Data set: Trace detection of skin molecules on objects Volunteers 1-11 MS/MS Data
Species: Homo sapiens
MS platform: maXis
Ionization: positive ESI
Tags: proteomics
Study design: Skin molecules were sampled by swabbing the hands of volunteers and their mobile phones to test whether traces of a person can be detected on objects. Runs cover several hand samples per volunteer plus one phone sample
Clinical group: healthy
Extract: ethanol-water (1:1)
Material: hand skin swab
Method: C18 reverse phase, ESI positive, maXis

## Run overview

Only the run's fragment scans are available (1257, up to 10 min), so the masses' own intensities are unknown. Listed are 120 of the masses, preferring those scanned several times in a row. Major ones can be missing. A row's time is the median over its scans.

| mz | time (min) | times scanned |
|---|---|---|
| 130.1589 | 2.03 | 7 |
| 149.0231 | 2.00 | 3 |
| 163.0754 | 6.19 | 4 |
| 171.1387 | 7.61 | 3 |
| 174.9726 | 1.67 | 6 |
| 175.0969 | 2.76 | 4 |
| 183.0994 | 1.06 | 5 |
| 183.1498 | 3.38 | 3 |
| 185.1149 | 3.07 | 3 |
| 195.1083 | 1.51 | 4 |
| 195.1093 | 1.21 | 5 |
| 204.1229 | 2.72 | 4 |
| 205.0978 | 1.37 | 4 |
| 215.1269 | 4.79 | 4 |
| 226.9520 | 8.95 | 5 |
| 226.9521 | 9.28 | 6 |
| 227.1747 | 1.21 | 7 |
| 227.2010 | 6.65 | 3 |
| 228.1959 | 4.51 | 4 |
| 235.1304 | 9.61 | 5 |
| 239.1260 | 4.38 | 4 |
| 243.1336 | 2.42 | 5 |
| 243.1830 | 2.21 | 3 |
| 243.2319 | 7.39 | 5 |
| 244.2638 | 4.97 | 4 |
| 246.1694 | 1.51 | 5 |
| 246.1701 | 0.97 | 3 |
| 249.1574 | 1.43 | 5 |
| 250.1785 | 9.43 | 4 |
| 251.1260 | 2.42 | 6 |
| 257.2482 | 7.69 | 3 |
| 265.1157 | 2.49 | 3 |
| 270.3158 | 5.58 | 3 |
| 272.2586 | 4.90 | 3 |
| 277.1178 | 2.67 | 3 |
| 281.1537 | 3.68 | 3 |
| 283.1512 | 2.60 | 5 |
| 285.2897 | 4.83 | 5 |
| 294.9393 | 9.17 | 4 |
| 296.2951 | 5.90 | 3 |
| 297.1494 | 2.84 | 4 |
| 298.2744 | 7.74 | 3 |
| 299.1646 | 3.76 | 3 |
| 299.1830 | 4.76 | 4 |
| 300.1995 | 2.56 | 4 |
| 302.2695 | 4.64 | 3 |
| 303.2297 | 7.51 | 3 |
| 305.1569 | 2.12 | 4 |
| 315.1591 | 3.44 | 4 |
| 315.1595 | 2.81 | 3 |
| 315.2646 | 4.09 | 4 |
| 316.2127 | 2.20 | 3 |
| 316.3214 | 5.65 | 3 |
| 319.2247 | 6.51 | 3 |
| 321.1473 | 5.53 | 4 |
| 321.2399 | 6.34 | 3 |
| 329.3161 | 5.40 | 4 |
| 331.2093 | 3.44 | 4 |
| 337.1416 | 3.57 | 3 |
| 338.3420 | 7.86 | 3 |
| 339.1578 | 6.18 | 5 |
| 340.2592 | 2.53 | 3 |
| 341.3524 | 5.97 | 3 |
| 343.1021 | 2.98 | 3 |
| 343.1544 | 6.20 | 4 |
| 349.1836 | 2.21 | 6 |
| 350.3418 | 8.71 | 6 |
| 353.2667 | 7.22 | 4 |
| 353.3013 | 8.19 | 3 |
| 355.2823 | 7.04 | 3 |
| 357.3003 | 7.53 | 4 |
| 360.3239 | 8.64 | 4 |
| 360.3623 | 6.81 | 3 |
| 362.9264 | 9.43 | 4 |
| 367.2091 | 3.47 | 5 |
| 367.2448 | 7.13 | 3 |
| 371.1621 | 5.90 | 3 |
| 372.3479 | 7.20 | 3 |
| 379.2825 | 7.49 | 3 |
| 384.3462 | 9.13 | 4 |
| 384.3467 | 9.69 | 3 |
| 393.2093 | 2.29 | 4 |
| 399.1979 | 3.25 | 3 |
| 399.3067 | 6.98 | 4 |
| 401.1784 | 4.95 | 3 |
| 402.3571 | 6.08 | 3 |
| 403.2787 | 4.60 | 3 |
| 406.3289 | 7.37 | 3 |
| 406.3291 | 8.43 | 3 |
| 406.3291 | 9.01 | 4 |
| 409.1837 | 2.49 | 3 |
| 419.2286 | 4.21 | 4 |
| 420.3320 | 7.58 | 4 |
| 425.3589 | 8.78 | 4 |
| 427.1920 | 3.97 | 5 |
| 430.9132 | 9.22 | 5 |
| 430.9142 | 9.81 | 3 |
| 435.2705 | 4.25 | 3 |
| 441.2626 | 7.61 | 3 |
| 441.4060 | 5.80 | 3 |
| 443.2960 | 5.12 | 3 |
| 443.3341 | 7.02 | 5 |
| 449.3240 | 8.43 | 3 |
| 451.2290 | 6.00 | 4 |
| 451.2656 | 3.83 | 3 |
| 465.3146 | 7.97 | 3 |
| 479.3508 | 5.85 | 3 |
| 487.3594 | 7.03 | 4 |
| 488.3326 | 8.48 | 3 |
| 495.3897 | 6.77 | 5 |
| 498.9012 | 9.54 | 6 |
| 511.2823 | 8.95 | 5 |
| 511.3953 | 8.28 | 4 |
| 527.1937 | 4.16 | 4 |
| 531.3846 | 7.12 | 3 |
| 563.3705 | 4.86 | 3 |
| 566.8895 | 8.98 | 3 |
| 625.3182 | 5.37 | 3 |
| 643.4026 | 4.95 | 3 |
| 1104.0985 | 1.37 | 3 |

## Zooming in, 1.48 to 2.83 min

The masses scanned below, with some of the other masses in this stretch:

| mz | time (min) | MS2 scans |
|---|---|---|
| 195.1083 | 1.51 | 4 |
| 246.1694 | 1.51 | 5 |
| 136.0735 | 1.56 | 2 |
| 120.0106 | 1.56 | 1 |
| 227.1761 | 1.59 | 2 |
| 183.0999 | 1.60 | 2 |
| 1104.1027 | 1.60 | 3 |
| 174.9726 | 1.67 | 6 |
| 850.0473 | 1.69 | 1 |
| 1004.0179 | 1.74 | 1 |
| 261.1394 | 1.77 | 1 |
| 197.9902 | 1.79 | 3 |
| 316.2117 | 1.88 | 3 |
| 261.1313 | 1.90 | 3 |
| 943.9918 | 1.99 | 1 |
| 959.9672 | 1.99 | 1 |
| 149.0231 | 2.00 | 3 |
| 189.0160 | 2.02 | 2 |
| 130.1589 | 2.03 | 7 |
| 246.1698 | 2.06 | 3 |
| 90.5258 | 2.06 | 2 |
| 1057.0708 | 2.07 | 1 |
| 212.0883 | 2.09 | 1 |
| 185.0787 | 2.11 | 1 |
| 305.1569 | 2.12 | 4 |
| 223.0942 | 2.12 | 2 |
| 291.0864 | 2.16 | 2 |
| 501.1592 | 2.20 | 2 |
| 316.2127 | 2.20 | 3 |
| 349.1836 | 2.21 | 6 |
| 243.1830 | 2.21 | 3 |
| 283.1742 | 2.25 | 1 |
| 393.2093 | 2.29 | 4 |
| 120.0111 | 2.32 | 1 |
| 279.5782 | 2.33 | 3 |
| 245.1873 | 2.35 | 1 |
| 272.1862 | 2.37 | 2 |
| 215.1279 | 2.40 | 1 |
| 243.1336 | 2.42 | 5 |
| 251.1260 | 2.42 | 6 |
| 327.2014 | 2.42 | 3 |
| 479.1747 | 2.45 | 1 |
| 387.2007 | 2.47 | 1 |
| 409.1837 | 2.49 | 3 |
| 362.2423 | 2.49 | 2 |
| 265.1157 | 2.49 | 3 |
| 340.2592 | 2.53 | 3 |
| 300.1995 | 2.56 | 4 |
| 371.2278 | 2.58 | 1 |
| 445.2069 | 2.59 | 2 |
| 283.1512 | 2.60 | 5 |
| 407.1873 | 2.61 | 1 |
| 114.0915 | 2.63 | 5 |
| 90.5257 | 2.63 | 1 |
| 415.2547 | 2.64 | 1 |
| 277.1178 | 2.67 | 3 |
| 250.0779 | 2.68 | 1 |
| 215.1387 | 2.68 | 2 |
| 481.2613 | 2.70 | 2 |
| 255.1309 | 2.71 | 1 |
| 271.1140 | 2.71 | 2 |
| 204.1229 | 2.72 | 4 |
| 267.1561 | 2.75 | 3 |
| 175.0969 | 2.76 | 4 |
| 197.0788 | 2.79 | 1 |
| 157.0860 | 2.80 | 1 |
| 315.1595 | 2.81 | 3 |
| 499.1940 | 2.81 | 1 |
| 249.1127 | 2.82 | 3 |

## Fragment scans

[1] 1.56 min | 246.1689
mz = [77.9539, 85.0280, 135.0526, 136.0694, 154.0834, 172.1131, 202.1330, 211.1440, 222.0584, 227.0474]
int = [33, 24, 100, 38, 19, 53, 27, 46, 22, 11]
Small ions: 85.0280 C4H5O2+.

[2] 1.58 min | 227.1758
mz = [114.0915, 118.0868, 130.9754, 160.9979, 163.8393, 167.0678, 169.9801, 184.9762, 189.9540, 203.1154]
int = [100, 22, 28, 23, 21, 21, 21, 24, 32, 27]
Ion formula probably C12H23N2O2+. This scan alone may not settle the call. Much of the strong signal is not assigned to this ion.

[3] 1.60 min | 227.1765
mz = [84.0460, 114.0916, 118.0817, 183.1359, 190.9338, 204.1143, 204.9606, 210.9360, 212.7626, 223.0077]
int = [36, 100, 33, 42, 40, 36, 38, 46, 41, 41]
Possibly a dimer of the ion at 114.0916.

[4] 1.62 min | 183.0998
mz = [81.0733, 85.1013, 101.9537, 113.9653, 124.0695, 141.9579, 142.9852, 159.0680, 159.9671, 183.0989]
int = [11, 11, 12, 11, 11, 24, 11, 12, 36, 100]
Small ions: 85.1013 C6H13+.

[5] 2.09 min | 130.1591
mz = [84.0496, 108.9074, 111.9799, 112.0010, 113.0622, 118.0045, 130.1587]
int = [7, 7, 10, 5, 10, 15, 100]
Ion formula probably C8H20N+. This scan alone may not settle the call.

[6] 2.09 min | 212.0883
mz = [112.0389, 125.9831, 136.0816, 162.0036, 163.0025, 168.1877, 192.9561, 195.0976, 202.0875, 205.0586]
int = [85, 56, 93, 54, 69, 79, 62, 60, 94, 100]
No annotation.

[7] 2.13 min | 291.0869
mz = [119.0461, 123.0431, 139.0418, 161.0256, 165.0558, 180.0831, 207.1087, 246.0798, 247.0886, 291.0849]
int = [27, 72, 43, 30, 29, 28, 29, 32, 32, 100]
Ion formula probably C15H15O6+. This scan alone may not settle the call. Much of the strong signal is not assigned to this ion.

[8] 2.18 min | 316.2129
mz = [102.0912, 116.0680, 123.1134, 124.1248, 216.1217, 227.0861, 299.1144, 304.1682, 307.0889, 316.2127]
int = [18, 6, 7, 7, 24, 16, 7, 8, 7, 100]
Ion formula probably C16H30NO5+. This scan alone may not settle the call.

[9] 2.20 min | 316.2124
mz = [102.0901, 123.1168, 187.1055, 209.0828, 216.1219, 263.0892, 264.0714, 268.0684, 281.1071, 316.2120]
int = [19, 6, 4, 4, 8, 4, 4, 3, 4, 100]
Ion formula probably C16H30NO5+. This scan alone may not settle the call.

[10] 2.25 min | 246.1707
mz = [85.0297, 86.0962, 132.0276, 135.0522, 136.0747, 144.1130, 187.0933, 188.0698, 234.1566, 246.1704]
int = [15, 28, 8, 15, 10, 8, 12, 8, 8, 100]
Small ions: 86.0962 C5H12N+.

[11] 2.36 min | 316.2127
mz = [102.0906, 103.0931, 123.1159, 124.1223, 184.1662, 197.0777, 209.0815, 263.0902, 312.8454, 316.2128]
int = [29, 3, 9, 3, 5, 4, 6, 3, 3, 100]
Ion formula probably C16H30NO5+. This scan alone may not settle the call.
Structure candidates for C16H29NO5 [M+H]+, most likely first: COC(=O)CCC(=O)OCCN1C(C)(C)CC(O)CC1(C)C, p=0.17 | C=C(CC(=O)OC)OOCCN1C(C)(C)CC(O)CC1(C)C, p=0.03 | not listed, p=0.80
Assigned peaks: m/z 102.0906 C5H12NO+ | m/z 123.1159 C9H15+ | m/z 316.2128 precursor

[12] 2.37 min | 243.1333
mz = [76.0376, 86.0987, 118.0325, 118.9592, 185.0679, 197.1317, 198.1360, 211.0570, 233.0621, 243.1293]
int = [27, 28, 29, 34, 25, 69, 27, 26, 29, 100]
No confident match or formula.

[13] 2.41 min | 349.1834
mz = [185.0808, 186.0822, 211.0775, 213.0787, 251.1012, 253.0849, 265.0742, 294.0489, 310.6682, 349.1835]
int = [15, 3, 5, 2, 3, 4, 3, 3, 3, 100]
No annotation.

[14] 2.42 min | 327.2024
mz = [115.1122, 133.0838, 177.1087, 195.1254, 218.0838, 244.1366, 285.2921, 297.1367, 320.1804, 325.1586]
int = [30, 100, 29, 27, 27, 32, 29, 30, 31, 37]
Small ions: 115.1122 C7H15O+.

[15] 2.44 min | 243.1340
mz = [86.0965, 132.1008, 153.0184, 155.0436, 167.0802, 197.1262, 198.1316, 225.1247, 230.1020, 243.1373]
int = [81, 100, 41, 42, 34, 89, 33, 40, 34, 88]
Neutral losses: CH2O2 to 197.1262. Small ions: 86.0965 C5H12N+.

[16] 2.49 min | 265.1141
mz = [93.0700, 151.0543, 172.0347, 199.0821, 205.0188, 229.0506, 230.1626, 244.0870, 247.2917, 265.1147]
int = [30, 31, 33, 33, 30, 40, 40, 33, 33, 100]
Small ions: 93.0700 C7H9+.

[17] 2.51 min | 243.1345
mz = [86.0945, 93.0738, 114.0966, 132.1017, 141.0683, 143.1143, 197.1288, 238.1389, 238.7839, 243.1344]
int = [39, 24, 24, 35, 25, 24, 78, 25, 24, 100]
Ion formula probably C11H19N2O4+.

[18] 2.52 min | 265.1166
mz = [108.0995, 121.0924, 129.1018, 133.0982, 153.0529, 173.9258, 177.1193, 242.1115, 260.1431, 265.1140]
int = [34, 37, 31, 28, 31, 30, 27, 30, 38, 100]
Ion formula probably C11H18N2NaO4+. Another ion of the same compound would help confirm this.

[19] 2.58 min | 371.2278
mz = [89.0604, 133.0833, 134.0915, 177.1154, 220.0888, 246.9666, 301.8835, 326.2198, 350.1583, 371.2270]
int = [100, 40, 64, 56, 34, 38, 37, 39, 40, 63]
The ion is C16H35O9+. This scan alone may not settle the call. Much of the strong signal is not assigned to this ion.

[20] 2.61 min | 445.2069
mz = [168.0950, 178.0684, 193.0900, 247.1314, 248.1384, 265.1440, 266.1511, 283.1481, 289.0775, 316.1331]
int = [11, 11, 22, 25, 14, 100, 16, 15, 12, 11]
Neutral losses: C6H10O5 to 283.1481. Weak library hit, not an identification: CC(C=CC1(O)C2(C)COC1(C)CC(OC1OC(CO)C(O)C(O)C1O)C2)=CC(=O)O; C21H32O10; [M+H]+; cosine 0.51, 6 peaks.

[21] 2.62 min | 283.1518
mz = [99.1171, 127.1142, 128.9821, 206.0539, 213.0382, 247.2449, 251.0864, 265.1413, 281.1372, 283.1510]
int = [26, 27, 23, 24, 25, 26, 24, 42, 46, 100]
Small ions: 99.1171 C7H15+.

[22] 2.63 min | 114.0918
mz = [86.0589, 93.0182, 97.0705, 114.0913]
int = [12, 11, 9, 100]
C6H12NO+; most likely C6H11NO as [M+H]+. No structure assigned.

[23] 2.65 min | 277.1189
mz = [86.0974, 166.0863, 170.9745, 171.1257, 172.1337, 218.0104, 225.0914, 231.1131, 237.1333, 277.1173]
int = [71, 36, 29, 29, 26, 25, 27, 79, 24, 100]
Small ions: 86.0974 C5H12N+. Ranked ion formulas (unconfirmed): C14H17N2O4+ 0.11.

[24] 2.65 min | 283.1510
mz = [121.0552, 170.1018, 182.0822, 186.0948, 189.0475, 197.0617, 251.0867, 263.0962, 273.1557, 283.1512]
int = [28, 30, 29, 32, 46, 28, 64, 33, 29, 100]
No annotation.

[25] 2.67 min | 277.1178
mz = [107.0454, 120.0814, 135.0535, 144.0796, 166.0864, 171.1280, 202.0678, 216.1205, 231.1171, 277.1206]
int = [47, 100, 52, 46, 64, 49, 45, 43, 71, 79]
Small ions: 120.0814 C8H10N+.

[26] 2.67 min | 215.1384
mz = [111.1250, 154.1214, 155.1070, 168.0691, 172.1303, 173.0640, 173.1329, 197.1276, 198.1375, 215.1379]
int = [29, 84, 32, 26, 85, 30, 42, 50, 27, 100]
Neutral losses: HNCO to 172.1303. Small ions: 155.1070 C9H15O2+.

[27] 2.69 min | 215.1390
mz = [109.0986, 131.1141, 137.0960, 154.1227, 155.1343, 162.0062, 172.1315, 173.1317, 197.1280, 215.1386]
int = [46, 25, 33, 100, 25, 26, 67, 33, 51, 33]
Neutral losses: HNCO to 172.1315.

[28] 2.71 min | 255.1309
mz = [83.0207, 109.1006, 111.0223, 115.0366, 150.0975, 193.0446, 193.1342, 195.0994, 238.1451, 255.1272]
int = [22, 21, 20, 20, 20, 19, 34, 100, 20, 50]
Unassigned.

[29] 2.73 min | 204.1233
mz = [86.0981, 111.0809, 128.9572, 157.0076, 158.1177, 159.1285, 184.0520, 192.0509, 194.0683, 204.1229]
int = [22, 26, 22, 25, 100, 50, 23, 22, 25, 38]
Ion formula probably C9H18NO4+. This scan alone may not settle the call. Much of the strong signal is not assigned to this ion.

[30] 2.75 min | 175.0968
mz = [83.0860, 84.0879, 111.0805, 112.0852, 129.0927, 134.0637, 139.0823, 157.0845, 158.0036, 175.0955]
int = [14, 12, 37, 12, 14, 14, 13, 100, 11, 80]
The ion is C8H15O4+. This scan alone may not settle the call.

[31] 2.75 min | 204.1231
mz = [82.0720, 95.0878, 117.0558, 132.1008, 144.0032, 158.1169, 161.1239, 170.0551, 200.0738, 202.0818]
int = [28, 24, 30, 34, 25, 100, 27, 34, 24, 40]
Neutral losses: CH2O2 to 158.1169.

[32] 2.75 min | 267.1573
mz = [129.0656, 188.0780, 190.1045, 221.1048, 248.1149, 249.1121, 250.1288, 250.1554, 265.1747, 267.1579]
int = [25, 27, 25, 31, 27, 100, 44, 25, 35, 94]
Neutral losses: NH3 to 250.1288.

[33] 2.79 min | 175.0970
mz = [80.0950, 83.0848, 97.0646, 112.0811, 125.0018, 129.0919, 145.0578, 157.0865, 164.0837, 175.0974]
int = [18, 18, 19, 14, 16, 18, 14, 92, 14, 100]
C8H15O4+; most likely C8H14O4 as [M+H]+. No structure assigned.

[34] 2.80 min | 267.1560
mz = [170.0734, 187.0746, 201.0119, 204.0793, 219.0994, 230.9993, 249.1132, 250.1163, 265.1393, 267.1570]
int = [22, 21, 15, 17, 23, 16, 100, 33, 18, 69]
Unassigned.

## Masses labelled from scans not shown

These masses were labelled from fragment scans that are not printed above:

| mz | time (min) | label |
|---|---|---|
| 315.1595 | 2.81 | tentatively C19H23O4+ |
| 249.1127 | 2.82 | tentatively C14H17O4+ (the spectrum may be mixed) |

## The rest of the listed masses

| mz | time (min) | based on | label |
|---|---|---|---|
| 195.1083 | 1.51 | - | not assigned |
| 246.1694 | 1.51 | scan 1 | not assigned |
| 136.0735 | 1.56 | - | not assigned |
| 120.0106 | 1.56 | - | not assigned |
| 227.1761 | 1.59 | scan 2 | tentatively C12H23N2O2+ (the spectrum may be mixed) |
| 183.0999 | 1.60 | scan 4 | not assigned |
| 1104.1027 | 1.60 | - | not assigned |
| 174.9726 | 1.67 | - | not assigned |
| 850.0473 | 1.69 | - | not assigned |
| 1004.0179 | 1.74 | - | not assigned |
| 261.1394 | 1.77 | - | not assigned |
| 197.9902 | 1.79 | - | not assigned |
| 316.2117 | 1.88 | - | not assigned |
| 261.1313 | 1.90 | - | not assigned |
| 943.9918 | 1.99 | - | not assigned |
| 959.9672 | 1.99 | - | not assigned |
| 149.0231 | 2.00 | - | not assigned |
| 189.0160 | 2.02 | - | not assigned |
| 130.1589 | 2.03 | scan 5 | tentatively C8H20N+ |
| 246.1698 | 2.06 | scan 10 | not assigned |
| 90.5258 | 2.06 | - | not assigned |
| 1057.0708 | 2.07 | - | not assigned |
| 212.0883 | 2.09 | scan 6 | not assigned |
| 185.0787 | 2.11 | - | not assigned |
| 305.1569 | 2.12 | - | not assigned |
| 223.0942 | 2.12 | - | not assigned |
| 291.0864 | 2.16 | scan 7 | tentatively C15H15O6+ (the spectrum may be mixed) |
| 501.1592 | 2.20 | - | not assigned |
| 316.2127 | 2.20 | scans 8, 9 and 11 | tentatively C16H30NO5+ |
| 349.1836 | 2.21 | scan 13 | not assigned |
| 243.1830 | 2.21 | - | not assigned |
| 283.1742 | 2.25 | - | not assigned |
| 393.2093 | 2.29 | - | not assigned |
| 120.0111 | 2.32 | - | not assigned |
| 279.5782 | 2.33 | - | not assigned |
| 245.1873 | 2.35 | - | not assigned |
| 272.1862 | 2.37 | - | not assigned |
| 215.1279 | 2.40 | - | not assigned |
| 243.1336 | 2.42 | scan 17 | tentatively C11H19N2O4+ |
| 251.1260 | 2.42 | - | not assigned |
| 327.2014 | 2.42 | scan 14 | not assigned |
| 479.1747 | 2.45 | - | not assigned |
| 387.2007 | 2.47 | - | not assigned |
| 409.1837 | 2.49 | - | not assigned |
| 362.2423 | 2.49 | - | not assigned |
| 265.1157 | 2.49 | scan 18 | tentatively C11H18N2NaO4+ |
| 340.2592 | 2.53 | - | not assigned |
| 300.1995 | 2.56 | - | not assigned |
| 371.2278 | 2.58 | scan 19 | probably C16H35O9+ (the spectrum may be mixed) |
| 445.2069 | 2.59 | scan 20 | not assigned |
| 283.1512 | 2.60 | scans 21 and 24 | not assigned |
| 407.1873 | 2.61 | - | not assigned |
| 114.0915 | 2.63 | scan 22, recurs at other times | probably C6H11NO [M+H]+ (perhaps background, or a peak's tail) |
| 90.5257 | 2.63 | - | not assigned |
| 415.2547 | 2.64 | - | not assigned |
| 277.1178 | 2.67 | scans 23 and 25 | not assigned |
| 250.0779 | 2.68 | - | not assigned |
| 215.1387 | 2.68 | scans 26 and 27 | not assigned |
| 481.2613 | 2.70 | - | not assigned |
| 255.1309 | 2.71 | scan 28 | not assigned |
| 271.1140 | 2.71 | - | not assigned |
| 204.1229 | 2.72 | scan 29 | tentatively C9H18NO4+ (the spectrum may be mixed) |
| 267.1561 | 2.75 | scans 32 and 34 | not assigned |
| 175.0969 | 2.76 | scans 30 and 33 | probably C8H14O4 [M+H]+ |
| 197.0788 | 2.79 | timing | probably [M+Na]+ of the molecule that gives 175.0969 (C8H14O4) |
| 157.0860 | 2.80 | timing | probably [M+H-H2O]+ of the molecule that gives 175.0969 (C8H14O4) |
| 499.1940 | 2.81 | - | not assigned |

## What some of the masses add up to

- At 2.76 min, 3 masses probably come from one molecule, C8H14O4: 175.0969 [M+H]+, 197.0788 [M+Na]+ and 157.0860 [M+H-H2O]+.